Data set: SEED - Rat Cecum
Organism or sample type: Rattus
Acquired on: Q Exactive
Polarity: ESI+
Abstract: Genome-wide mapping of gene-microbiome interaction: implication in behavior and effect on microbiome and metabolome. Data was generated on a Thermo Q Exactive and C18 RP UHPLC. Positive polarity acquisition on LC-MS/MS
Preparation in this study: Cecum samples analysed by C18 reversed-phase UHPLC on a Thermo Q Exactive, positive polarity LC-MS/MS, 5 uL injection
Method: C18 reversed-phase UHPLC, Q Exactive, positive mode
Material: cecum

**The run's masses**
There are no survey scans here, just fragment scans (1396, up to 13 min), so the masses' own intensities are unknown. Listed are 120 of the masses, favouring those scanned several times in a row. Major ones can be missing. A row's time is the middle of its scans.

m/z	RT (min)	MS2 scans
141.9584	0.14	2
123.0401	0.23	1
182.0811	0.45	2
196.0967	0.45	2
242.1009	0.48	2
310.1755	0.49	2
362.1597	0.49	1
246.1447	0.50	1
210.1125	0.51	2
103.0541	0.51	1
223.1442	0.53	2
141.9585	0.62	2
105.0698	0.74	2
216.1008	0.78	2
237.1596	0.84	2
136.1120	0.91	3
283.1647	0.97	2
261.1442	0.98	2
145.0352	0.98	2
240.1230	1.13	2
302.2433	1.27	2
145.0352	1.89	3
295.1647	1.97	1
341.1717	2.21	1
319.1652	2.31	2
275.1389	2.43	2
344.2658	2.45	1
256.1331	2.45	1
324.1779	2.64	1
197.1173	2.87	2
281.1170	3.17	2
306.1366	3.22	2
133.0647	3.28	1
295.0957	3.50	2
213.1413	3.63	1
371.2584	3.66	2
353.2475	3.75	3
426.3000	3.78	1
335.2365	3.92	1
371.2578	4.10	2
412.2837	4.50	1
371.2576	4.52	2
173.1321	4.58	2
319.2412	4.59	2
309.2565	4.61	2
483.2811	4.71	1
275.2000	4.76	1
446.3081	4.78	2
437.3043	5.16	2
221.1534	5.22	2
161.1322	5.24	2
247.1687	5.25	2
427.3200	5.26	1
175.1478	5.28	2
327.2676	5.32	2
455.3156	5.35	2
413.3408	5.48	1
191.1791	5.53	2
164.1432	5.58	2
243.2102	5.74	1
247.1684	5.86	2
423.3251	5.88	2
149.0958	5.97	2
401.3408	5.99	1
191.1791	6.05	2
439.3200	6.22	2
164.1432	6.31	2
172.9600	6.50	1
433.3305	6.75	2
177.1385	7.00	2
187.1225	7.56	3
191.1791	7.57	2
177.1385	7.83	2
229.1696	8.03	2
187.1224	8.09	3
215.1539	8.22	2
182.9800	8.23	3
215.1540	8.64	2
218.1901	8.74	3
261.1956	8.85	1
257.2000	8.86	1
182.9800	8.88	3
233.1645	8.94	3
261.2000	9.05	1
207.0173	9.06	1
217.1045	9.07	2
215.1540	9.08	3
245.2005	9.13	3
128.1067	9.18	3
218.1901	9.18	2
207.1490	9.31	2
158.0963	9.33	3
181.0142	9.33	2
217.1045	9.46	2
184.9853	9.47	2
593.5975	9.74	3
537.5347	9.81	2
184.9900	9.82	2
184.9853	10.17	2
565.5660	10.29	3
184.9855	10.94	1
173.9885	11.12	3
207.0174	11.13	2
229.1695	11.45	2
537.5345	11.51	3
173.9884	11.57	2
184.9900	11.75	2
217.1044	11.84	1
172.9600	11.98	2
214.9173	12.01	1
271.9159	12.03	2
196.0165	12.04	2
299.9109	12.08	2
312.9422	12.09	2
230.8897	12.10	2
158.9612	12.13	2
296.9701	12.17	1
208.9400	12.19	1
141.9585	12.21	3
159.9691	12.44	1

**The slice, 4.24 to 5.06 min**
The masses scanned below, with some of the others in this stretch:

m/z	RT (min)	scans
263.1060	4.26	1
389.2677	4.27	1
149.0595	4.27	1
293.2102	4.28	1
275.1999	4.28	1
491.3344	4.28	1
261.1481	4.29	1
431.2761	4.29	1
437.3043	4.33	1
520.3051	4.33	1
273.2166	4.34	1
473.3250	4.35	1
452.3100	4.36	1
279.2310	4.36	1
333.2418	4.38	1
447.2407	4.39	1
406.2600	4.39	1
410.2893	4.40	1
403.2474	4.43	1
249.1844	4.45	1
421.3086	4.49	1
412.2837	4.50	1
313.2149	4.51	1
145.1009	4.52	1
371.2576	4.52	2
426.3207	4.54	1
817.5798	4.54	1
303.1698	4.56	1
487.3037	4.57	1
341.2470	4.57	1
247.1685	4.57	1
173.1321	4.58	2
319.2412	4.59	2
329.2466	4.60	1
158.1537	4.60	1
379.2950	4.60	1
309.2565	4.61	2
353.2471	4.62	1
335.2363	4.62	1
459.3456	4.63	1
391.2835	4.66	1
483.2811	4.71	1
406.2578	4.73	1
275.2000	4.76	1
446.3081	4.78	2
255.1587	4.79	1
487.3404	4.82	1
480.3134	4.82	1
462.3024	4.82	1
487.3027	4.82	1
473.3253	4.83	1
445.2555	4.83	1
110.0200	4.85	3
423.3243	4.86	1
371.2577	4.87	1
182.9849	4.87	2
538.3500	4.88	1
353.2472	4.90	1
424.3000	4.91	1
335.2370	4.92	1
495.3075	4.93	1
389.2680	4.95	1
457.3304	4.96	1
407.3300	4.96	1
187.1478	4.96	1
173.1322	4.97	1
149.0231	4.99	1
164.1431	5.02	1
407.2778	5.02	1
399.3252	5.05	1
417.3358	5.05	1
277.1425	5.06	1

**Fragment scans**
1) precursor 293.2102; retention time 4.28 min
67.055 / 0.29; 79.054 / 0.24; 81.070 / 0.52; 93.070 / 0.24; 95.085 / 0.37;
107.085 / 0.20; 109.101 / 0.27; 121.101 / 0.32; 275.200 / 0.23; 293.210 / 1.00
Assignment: Composition C18H29O3+; not identified further. Likely class: Fatty Acyls.
Assigned peaks: 67.055 C5H7+; 79.054 C6H7+; 81.070 C6H9+; 93.070 C7H9+; 95.085 C7H11+ loss of C11H18O3; 107.085 C8H11+ loss of C10H18O3; 109.101 C8H13+ loss of C10H16O3; 121.101 C9H13+ loss of C9H16O3; 275.200 C18H27O2+ loss of H2O; 293.210 C18H29O3+ precursor

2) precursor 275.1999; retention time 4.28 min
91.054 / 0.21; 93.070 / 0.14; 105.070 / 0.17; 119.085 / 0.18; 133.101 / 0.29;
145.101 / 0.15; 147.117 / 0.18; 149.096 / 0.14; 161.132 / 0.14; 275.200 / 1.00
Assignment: Composition C18H27O2+; not identified further. Likely class: Fatty Acyls.
Assigned peaks: 91.054 C7H7+ loss of C11H20O2; 93.070 C7H9+ loss of C11H18O2; 105.070 C8H9+ loss of C10H18O2; 119.085 C9H11+ loss of C9H16O2; 133.101 C10H13+ loss of C8H14O2; 145.101 C11H13+ loss of C7H14O2; 147.117 C11H15+ loss of C7H12O2; 149.096 C10H13O+ loss of C8H14O; 161.132 C12H17+ loss of C6H10O2; 275.200 C18H27O2+ precursor

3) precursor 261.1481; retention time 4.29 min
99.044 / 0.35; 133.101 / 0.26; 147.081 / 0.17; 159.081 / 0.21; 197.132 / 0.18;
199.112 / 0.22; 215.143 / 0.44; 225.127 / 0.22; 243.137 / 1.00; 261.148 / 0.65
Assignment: C16H21O3+; most likely C16H20O3 as [M+H]+. No structure assigned.
Assigned peaks: 99.044 C5H7O2+ loss of C11H14O; 133.101 C10H13+ loss of C6H8O3; 147.081 C10H11O+ loss of C6H10O2; 159.081 C11H11O+ loss of C5H10O2; 197.132 C15H17+ loss of CH2O2 + H2O; 199.112 C14H15O+ loss of C2H6O2; 215.143 C15H19O+ loss of CH2O2; 225.127 C16H17O+ loss of 2 H2O; 243.137 C16H19O2+ loss of H2O; 261.148 C16H21O3+ precursor
Chance of each structure: CC(O)C=CC1C=CC(=O)C1=CCCCCCC(=O)O as [M+H-H2O]+ 0.07; CC=CCC1C=CC(=O)C1=CCC1CCCC(=O)O1 as [M+H]+ 0.05; something else 0.88

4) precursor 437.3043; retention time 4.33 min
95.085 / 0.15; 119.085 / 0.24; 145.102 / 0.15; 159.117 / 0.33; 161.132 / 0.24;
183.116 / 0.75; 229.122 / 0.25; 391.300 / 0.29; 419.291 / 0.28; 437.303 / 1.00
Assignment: Composition C29H41O3+; not identified further.
Assigned peaks: 95.085 C7H11+; 119.085 C9H11+; 145.102 C11H13+; 159.117 C12H15+; 161.132 C12H17+; 183.116 C14H15+; 229.122 C15H17O2+; 391.300 C28H39O+ loss of CH2O2; 437.303 C29H41O3+ precursor

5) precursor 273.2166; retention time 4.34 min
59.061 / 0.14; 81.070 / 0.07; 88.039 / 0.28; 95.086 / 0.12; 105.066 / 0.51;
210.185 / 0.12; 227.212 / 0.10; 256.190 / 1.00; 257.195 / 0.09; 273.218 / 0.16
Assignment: C14H29N2O3+; most likely C14H28N2O3 as [M+H]+. No structure assigned.
Assigned peaks: 59.061 C2H7N2+; 81.070 C6H9+ loss of C8H20N2O3; 88.039 C3H6NO2+ loss of C11H23NO; 95.086 C7H11+ loss of C7H18N2O3; 105.066 C3H9N2O2+ loss of C11H20O; 210.185 C13H24NO+ loss of CH5NO2; 227.212 C13H27N2O+ loss of CH2O2; 256.190 C14H26NO3+ loss of NH3; 273.218 C14H29N2O3+ precursor

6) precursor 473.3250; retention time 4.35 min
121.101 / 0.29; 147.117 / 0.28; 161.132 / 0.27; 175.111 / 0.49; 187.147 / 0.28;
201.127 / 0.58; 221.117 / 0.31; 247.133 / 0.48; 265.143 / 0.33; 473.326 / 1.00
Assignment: Composition C29H45O5+; not identified further.
Assigned peaks: 121.101 C9H13+; 147.117 C11H15+; 161.132 C12H17+; 175.111 C12H15O+; 187.147 C14H19+; 201.127 C14H17O+; 221.117 C13H17O3+; 247.133 C15H19O3+; 265.143 C15H21O4+; 473.326 C29H45O5+ precursor

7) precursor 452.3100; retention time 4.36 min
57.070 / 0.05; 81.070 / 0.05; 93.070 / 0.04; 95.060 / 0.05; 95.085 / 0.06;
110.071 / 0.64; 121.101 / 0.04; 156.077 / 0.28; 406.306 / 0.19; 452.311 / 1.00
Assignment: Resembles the [M+H-H2O]+ spectrum of His-CA (CC(CCC(=O)NC(Cc1c[nH]cn1)C(=O)O)C1CCC2C3C(O)CC4CC(O)CCC4(C)C3CC(O)C12C, m/z 528.3432); the precursor differs by -C6H4. Ion formula C24H42N3O5+. Treat the relationship as a lead only.
Assigned peaks: 57.070 C4H9+; 81.070 C6H9+; 93.070 C7H9+; 95.060 C5H7N2+; 95.085 C7H11+; 110.071 C5H8N3+; 121.101 C9H13+; 156.077 C6H10N3O2+; 452.311 C24H42N3O5+ precursor

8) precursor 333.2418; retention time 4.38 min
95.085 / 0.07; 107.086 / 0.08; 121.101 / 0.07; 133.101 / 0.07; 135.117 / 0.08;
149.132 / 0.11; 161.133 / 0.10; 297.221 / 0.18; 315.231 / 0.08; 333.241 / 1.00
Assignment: Composition C21H33O3+; not identified further. Likely class: Steroids and steroid derivatives.
Assigned peaks: 95.085 C7H11+; 107.086 C8H11+; 121.101 C9H13+; 133.101 C10H13+; 135.117 C10H15+ loss of C11H18O3; 149.132 C11H17+ loss of C10H16O3; 161.133 C12H17+ loss of C9H16O3; 297.221 C21H29O+ loss of 2 H2O; 315.231 C21H31O2+ loss of H2O; 333.241 C21H33O3+ precursor

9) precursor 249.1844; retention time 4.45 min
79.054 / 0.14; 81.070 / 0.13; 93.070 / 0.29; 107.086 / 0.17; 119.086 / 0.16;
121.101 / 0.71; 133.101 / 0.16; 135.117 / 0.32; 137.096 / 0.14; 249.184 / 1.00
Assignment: Composition C16H25O2+; not identified further.
Assigned peaks: 79.054 C6H7+ loss of C10H18O2; 81.070 C6H9+ loss of C10H16O2; 93.070 C7H9+ loss of C9H16O2; 107.086 C8H11+ loss of C8H14O2; 119.086 C9H11+ loss of C7H14O2; 121.101 C9H13+ loss of C7H12O2; 133.101 C10H13+ loss of C6H12O2; 135.117 C10H15+ loss of C6H10O2; 137.096 C9H13O+ loss of C7H12O; 249.184 C16H25O2+ precursor

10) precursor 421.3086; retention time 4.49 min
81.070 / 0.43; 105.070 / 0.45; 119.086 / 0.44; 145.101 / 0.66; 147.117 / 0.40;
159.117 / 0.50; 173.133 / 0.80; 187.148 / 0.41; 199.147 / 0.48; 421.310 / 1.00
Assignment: Composition C29H41O2+; not identified further.
Assigned peaks: 81.070 C6H9+; 105.070 C8H9+; 119.086 C9H11+; 145.101 C11H13+; 147.117 C11H15+; 159.117 C12H15+; 173.133 C13H17+; 187.148 C14H19+; 199.147 C15H19+; 421.310 C29H41O2+ precursor

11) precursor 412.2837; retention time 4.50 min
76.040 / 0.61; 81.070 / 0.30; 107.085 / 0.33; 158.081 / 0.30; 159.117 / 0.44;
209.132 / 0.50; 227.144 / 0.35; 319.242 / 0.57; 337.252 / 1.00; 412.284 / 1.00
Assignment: C26H38NO3+; most likely C26H41NO5 as [M+H-2H2O]+. No structure assigned.
Assigned peaks: 76.040 C2H6NO2+; 81.070 C6H9+; 107.085 C8H11+; 158.081 C7H12NO3+; 159.117 C12H15+; 209.132 C16H17+; 227.144 C16H19O+ loss of C10H19NO2; 319.242 C24H31+ loss of C2H7NO3; 337.252 C24H33O+ loss of C2H5NO2; 412.284 C26H38NO3+ precursor

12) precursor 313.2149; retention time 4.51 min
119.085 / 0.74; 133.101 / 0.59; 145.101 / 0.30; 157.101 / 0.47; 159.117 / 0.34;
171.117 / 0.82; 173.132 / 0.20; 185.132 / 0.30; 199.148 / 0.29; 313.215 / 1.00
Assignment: Ion formula probably C21H29O2+.
Assigned peaks: 119.085 C9H11+ loss of C12H18O2; 133.101 C10H13+ loss of C11H16O2; 145.101 C11H13+ loss of C10H16O2; 157.101 C12H13+ loss of C9H16O2; 159.117 C12H15+ loss of C9H14O2; 171.117 C13H15+ loss of C8H14O2; 173.132 C13H17+ loss of C8H12O2; 185.132 C14H17+ loss of C7H12O2; 199.148 C15H19+ loss of C6H10O2; 313.215 C21H29O2+ precursor

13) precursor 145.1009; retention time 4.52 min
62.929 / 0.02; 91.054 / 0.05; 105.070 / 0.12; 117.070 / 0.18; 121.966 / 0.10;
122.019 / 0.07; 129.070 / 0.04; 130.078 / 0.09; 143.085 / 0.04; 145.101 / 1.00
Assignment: Composition C11H13+; not identified further.
Assigned peaks: 91.054 C7H7+ loss of C4H6; 105.070 C8H9+ loss of C3H4; 117.070 C9H9+ loss of C2H4; 129.070 C10H9+ loss of CH4; 130.078 C10H10+•; 145.101 C11H13+ precursor

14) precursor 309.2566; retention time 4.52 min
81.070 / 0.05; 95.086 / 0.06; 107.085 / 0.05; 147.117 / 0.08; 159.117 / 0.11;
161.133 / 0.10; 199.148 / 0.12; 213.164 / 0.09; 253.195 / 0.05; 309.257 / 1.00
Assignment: Composition C23H33+; not identified further. Another ion of the same compound would help confirm this.
Assigned peaks: 81.070 C6H9+; 95.086 C7H11+; 107.085 C8H11+; 147.117 C11H15+ loss of C12H18; 159.117 C12H15+ loss of C11H18; 161.133 C12H17+ loss of C11H16; 199.148 C15H19+ loss of C8H14; 213.164 C16H21+ loss of C7H12; 253.195 C19H25+ loss of C4H8; 309.257 C23H33+ precursor

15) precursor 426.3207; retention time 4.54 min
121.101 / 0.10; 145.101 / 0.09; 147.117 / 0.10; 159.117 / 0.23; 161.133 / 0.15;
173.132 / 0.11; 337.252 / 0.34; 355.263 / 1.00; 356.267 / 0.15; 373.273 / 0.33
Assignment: [M+NH4]+ of C24H40O5, probably Muricholic acid, CC(CCC(=O)O)C1CCC2C3C(O)C(O)C4CC(O)CCC4(C)C3CCC12C.
Assigned peaks: 121.101 C9H13+; 145.101 C11H13+; 147.117 C11H15+; 159.117 C12H15+; 161.133 C12H17+; 173.132 C13H17+; 337.252 C24H33O+; 355.263 C24H35O2+; 373.273 C24H37O3+ loss of 2 H2O + NH3
Chance of each structure for C24H40O5 [M+NH4]+: Muricholic acid, CC(CCC(=O)O)C1CCC2C3C(O)C(O)C4CC(O)CCC4(C)C3CCC12C 0.73; CC(CCC(=O)O)C1CCC2C3C(O)CC4CC(O)CCC4(C)C3C(O)CC12C 0.05; something else 0.22

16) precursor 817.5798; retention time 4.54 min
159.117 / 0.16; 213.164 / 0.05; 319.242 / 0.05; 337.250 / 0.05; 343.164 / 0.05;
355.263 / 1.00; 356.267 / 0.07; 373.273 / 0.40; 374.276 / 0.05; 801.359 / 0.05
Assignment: Appears at about the same time as scan 15, and the two masses fit one molecule, C24H40O5, as [M+NH4]+ there and [2M+H]+ here. The ion is then C48H81O10+.
Assigned peaks: 159.117 C12H15+; 213.164 C16H21+; 319.242 C24H31+; 355.263 C24H35O2+; 373.273 C24H37O3+

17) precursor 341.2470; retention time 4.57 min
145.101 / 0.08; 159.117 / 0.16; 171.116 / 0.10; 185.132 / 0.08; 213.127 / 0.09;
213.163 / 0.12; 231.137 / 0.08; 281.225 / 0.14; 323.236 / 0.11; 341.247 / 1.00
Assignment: Composition C23H33O2+; not identified further. Likely class: Steroids and steroid derivatives.
Assigned peaks: 145.101 C11H13+ loss of C12H20O2; 159.117 C12H15+ loss of C11H18O2; 171.116 C13H15+ loss of C10H18O2; 185.132 C14H17+ loss of C9H16O2; 213.127 C15H17O+ loss of C8H16O; 213.163 C16H21+ loss of C7H12O2; 231.137 C15H19O2+ loss of C8H14; 281.225 C21H29+ loss of C2H4O2; 323.236 C23H31O+ loss of H2O; 341.247 C23H33O2+ precursor

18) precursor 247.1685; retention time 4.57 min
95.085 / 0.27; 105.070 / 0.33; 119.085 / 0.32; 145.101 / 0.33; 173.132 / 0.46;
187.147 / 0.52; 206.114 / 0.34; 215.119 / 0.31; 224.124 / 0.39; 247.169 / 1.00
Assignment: Composition C16H23O2+; not identified further.
Assigned peaks: 95.085 C7H11+ loss of C9H12O2; 105.070 C8H9+ loss of C8H14O2; 119.085 C9H11+ loss of C7H12O2; 145.101 C11H13+ loss of C5H10O2; 173.132 C13H17+ loss of C3H6O2; 187.147 C14H19+ loss of C2H4O2; 247.169 C16H23O2+ precursor

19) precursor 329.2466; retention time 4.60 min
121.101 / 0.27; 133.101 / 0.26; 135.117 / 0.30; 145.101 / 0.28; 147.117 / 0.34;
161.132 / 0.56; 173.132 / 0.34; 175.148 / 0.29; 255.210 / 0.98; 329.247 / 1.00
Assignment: Composition C22H33O2+; not identified further. Likely class: Steroids and steroid derivatives.
Assigned peaks: 121.101 C9H13+; 133.101 C10H13+ loss of C12H20O2; 135.117 C10H15+ loss of C12H18O2; 145.101 C11H13+ loss of C11H20O2; 147.117 C11H15+ loss of C11H18O2; 161.132 C12H17+ loss of C10H16O2; 173.132 C13H17+ loss of C9H16O2; 175.148 C13H19+ loss of C9H14O2; 255.210 C19H27+ loss of C3H6O2; 329.247 C22H33O2+ precursor

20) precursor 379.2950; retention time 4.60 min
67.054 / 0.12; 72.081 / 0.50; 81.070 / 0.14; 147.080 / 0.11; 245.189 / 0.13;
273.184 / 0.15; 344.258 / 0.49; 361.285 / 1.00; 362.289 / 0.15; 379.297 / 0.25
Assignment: C22H39N2O3+; most likely C22H38N2O3 as [M+H]+. No structure assigned.
Assigned peaks: 67.054 C5H7+; 72.081 C4H10N+; 81.070 C6H9+; 147.080 C10H11O+; 245.189 C17H25O+ loss of C5H14N2O2; 344.258 C22H34NO2+ loss of H2O + NH3; 361.285 C22H37N2O2+ loss of H2O; 379.297 C22H39N2O3+ precursor

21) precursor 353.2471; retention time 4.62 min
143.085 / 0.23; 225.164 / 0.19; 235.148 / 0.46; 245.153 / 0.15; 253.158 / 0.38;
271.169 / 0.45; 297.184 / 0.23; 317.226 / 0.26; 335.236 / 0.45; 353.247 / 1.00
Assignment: Composition C24H33O2+; not identified further. Likely class: Steroids and steroid derivatives.
Assigned peaks: 143.085 C11H11+; 225.164 C17H21+ loss of C7H12O2; 235.148 C18H19+ loss of C6H14O2; 245.153 C16H21O2+ loss of C8H12; 253.158 C18H21O+ loss of C6H12O; 271.169 C18H23O2+ loss of C6H10; 297.184 C20H25O2+ loss of C4H8; 317.226 C24H29+ loss of 2 H2O; 335.236 C24H31O+ loss of H2O; 353.247 C24H33O2+ precursor

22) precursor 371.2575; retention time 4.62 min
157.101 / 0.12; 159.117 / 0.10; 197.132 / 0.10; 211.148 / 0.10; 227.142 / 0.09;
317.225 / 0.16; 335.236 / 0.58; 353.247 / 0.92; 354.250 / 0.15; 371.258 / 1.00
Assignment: Composition C24H35O3+; not identified further. Likely class: Steroids and steroid derivatives.
Assigned peaks: 157.101 C12H13+; 159.117 C12H15+; 197.132 C15H17+ loss of C9H18O3; 211.148 C16H19+ loss of C8H16O3; 227.142 C16H19O+ loss of C8H16O2; 317.225 C24H29+ loss of 3 H2O; 335.236 C24H31O+ loss of 2 H2O; 353.247 C24H33O2+ loss of H2O; 371.258 C24H35O3+ precursor

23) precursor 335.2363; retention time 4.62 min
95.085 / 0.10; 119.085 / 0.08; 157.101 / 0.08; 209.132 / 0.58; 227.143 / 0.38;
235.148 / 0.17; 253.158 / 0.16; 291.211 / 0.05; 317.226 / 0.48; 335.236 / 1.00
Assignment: Ion formula probably C24H31O+. May be an in-source fragment.
Assigned peaks: 95.085 C7H11+; 119.085 C9H11+; 157.101 C12H13+ loss of C12H18O; 209.132 C16H17+ loss of C8H14O; 227.143 C16H19O+ loss of C8H12; 235.148 C18H19+ loss of C6H12O; 253.158 C18H21O+ loss of C6H10; 291.211 C22H27+ loss of C2H4O; 317.226 C24H29+ loss of H2O; 335.236 C24H31O+ precursor

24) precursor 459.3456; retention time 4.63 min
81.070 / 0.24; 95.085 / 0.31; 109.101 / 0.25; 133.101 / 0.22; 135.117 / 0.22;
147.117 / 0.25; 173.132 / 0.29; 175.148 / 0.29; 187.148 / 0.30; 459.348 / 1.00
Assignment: C29H47O4+; most likely C29H46O4 as [M+H]+. No structure assigned. Likely class: Prenol lipids.
Assigned peaks: 81.070 C6H9+; 95.085 C7H11+; 109.101 C8H13+; 133.101 C10H13+; 135.117 C10H15+; 147.117 C11H15+; 173.132 C13H17+; 175.148 C13H19+; 187.148 C14H19+; 459.348 C29H47O4+ precursor

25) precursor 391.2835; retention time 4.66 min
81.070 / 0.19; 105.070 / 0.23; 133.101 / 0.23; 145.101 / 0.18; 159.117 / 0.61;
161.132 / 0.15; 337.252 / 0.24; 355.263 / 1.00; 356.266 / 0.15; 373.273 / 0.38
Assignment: C24H39O4+; most likely C24H38O4 as [M+H]+. No structure assigned. Likely class: Steroids and steroid derivatives.
Assigned peaks: 81.070 C6H9+; 105.070 C8H9+; 133.101 C10H13+; 145.101 C11H13+; 159.117 C12H15+; 161.132 C12H17+; 337.252 C24H33O+ loss of 3 H2O; 355.263 C24H35O2+ loss of 2 H2O; 373.273 C24H37O3+ loss of H2O
Chance of each structure for C24H38O4 [M+H]+: CC(CCC(=O)O)C1CCC2C3CC(=O)C4CC(O)CCC4(C)C3CCC12C 0.09; 3beta,7beta-Dihydroxychol-5-en-24-oic Acid, CC(CCC(=O)O)C1CCC2C3C(O)C=C4CC(O)CCC4(C)C3CCC12C 0.05; something else 0.86

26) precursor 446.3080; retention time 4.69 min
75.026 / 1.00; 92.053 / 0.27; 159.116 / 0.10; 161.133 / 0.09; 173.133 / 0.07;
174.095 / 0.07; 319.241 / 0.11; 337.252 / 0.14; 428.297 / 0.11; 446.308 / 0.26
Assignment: Ion formula probably C27H44NO2S+.
Assigned peaks: 75.026 C3H7S+; 92.053 C3H10NS+; 159.116 C12H15+; 161.133 C12H17+; 173.133 C13H17+; 174.095 C8H16NOS+; 319.241 C24H31+; 337.252 C24H33O+; 428.297 C27H42NOS+ loss of H2O; 446.308 C27H44NO2S+ precursor
Chance of each structure: CSCCNC(=O)CCC(C)C1CCC2C3C(O)C(O)C4CC(O)CCC4(C)C3CCC12C as [M+H-2H2O]+ 0.17; CSCCNC(=O)CCC(C)C1CCC2C3C(O)CC4CC(=O)CCC4(C)C3CCC12C as [M+H-H2O]+ (in silico) 0.06; something else 0.77

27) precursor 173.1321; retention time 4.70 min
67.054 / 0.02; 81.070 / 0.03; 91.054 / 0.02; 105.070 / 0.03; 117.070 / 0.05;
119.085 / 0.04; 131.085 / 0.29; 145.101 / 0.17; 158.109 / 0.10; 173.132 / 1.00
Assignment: Composition C13H17+; not identified further.
Assigned peaks: 67.054 C5H7+ loss of C8H10; 81.070 C6H9+ loss of C7H8; 91.054 C7H7+ loss of C6H10; 105.070 C8H9+ loss of C5H8; 117.070 C9H9+ loss of C4H8; 119.085 C9H11+ loss of C4H6; 131.085 C10H11+ loss of C3H6; 145.101 C11H13+ loss of C2H4; 158.109 C12H14+•; 173.132 C13H17+ precursor

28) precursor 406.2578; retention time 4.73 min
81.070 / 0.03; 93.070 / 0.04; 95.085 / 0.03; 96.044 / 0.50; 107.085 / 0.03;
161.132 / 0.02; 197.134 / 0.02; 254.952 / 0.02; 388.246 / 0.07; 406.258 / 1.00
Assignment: Composition C23H36NO5+; not identified further.
Assigned peaks: 81.070 C6H9+; 93.070 C7H9+; 95.085 C7H11+; 96.044 C5H6NO+; 107.085 C8H11+; 406.258 C23H36NO5+ precursor

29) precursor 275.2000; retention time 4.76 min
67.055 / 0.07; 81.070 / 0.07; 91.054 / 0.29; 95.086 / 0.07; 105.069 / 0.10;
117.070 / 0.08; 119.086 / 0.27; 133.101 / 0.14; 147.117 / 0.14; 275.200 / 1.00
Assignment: Composition C18H27O2+; not identified further. Likely class: Fatty Acyls.
Assigned peaks: 67.055 C5H7+; 81.070 C6H9+ loss of C12H18O2; 91.054 C7H7+ loss of C11H20O2; 95.086 C7H11+ loss of C11H16O2; 105.069 C8H9+ loss of C10H18O2; 117.070 C9H9+ loss of C9H18O2; 119.086 C9H11+ loss of C9H16O2; 133.101 C10H13+ loss of C8H14O2; 147.117 C11H15+ loss of C7H12O2; 275.200 C18H27O2+ precursor

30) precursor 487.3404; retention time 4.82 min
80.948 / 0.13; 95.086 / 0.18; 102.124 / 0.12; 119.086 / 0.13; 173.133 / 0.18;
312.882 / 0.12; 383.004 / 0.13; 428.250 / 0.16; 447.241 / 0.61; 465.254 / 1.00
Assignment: Composition C30H47O5+; not identified further. A better scan would help confirm this.

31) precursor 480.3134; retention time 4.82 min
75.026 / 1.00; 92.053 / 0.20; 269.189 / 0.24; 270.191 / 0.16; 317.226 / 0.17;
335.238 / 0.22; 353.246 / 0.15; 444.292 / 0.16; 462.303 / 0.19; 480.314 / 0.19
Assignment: Composition C27H46NO4S+; not identified further. Likely class: Steroids and steroid derivatives.
Assigned peaks: 75.026 C3H7S+; 92.053 C3H10NS+; 269.189 C19H25O+; 317.226 C24H29+; 353.246 C24H33O2+; 444.292 C27H42NO2S+ loss of 2 H2O; 462.303 C27H44NO3S+ loss of H2O; 480.314 C27H46NO4S+ precursor

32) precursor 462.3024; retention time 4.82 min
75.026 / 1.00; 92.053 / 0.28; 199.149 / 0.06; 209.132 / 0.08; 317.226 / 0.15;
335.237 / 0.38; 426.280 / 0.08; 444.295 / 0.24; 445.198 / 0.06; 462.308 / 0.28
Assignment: [M+H-H2O]+ of C27H45NO4S; best candidate, uncertain: CSCCNC(=O)CCC(C)C1CCC2C3C(=O)CC4CC(O)CCC4(C)C3CC(O)C12C.
Assigned peaks: 75.026 C3H7S+; 92.053 C3H10NS+; 209.132 C16H17+; 317.226 C24H29+; 335.237 C24H31O+; 462.308 C27H44NO3S+ precursor
Chance of each structure for C27H45NO4S [M+H-H2O]+: CSCCNC(=O)CCC(C)C1CCC2C3C(=O)CC4CC(O)CCC4(C)C3CC(O)C12C 0.57; something else 0.43

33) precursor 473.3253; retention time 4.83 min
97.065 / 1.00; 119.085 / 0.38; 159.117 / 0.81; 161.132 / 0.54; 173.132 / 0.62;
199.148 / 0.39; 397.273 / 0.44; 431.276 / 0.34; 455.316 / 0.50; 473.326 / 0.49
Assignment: Composition C29H45O5+; not identified further.
Assigned peaks: 97.065 C6H9O+; 119.085 C9H11+; 159.117 C12H15+; 161.132 C12H17+; 173.132 C13H17+; 199.148 C15H19+; 397.273 C26H37O3+ loss of C3H8O2; 455.316 C29H43O4+ loss of H2O; 473.326 C29H45O5+ precursor

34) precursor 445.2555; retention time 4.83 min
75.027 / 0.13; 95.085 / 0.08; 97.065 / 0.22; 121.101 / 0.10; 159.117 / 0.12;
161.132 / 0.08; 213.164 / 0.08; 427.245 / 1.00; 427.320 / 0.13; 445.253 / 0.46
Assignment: Composition C24H38NaO6+; not identified further.
Assigned peaks: 95.085 C7H11+; 97.065 C6H9O+; 121.101 C9H13+; 159.117 C12H15+; 161.132 C12H17+; 213.164 C16H21+; 427.245 C24H36NaO5+ loss of H2O; 445.253 C24H38NaO6+ precursor

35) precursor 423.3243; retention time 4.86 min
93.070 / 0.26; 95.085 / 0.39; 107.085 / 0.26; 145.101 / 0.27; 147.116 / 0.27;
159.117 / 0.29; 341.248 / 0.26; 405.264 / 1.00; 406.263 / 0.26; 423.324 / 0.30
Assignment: Ion formula probably C29H43O2+. A better scan would help confirm this.
Assigned peaks: 93.070 C7H9+; 95.085 C7H11+; 107.085 C8H11+; 145.101 C11H13+; 147.116 C11H15+; 159.117 C12H15+; 341.248 C23H33O2+ loss of C6H10; 423.324 C29H43O2+ precursor

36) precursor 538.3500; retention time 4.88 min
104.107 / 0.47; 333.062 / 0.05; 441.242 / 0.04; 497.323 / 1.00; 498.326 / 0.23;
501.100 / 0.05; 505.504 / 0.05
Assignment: Composition C26H53NO8P+; not identified further. Likely class: Glycerophospholipids.
Assigned peaks: 104.107 C5H14NO+; 497.323 C24H50O8P+ loss of C2H3N

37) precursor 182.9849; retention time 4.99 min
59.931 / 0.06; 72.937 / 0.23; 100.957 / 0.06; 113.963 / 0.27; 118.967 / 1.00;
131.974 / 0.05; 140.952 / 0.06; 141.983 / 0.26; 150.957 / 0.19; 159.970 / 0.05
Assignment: Reads as inorganic or metal-containing ion.

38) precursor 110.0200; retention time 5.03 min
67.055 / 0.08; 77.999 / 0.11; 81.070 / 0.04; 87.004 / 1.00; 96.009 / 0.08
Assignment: Reads as inorganic or metal-containing ion. A better scan would help confirm this.

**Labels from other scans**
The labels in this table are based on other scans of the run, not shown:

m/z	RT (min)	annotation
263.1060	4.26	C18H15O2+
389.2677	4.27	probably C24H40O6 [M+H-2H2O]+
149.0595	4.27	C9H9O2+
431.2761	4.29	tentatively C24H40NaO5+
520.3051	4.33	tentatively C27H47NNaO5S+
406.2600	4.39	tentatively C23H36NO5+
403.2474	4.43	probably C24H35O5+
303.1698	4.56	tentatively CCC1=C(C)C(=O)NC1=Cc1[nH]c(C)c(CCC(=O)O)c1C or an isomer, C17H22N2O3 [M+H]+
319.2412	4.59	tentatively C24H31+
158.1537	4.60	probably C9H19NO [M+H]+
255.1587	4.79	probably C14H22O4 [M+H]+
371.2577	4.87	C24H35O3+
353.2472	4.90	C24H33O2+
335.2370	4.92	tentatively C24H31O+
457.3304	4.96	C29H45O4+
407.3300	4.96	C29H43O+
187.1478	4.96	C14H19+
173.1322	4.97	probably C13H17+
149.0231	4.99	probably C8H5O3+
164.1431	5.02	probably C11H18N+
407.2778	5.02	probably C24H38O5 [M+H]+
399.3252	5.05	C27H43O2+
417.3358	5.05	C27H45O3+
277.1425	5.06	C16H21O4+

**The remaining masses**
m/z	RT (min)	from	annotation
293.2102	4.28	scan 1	C18H29O3+
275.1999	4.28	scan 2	C18H27O2+
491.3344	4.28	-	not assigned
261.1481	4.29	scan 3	probably C16H20O3 [M+H]+
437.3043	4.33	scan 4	C29H41O3+
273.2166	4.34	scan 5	probably C14H28N2O3 [M+H]+
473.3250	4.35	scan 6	C29H45O5+
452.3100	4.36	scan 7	C24H42N3O5+
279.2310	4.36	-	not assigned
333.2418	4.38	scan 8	C21H33O3+
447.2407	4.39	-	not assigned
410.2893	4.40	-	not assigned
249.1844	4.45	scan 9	C16H25O2+
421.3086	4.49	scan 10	C29H41O2+
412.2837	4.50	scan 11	probably C26H41NO5 [M+H-2H2O]+
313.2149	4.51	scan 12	tentatively C21H29O2+
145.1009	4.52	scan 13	C11H13+
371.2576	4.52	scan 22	C24H35O3+
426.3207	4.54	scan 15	likely Muricholic acid, C24H40O5 [M+NH4]+
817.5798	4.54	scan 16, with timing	probably [2M+H]+ of the molecule that gives 426.3207 (likely Muricholic acid)
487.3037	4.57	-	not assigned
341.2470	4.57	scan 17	C23H33O2+
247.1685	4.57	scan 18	C16H23O2+
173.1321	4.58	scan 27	C13H17+
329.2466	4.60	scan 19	C22H33O2+
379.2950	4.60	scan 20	probably C22H38N2O3 [M+H]+
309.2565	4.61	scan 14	probably C23H33+
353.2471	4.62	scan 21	C24H33O2+
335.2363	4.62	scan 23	tentatively C24H31O+
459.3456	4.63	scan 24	probably C29H46O4 [M+H]+
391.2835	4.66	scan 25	probably C24H38O4 [M+H]+
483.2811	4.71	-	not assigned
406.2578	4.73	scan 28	C23H36NO5+
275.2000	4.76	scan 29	C18H27O2+
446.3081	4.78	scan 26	tentatively C27H44NO2S+
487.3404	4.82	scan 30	probably C30H47O5+
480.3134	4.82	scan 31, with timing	probably [M+H]+ of the molecule that gives 462.3024 (C27H45NO4S)
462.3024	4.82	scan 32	tentatively CSCCNC(=O)CCC(C)C1CCC2C3C(=O)CC4CC(O)CCC4(C)C3CC(O)C12C, C27H45NO4S [M+H-H2O]+
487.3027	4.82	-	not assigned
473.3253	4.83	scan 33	C29H45O5+
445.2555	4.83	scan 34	C24H38NaO6+
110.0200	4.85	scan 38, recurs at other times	probably an inorganic or metal-containing ion (perhaps background, or a peak's tail)
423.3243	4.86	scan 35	tentatively C29H43O2+
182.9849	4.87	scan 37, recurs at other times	probably an inorganic or metal-containing ion (perhaps background, or a peak's tail)
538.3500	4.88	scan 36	C26H53NO8P+
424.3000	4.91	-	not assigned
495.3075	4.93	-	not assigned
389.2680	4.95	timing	probably [M+H-H2O]+ of the molecule that gives 407.2778 (C24H38O5)

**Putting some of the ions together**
- At 4.54 min, 2 masses probably come from one molecule, likely Muricholic acid (C24H40O5): 426.3207 [M+NH4]+ and 817.5798 [2M+H]+.
- At 4.82 min, 2 masses probably come from one molecule, tentatively CSCCNC(=O)CCC(C)C1CCC2C3C(=O)CC4CC(O)CCC4(C)C3CC(O)C12C (C27H45NO4S): 462.3024 [M+H-H2O]+ and 480.3134 [M+H]+.
- At 5.02 min, 2 masses probably come from one molecule, C24H38O5: 407.2778 [M+H]+ and 389.2680 [M+H-H2O]+.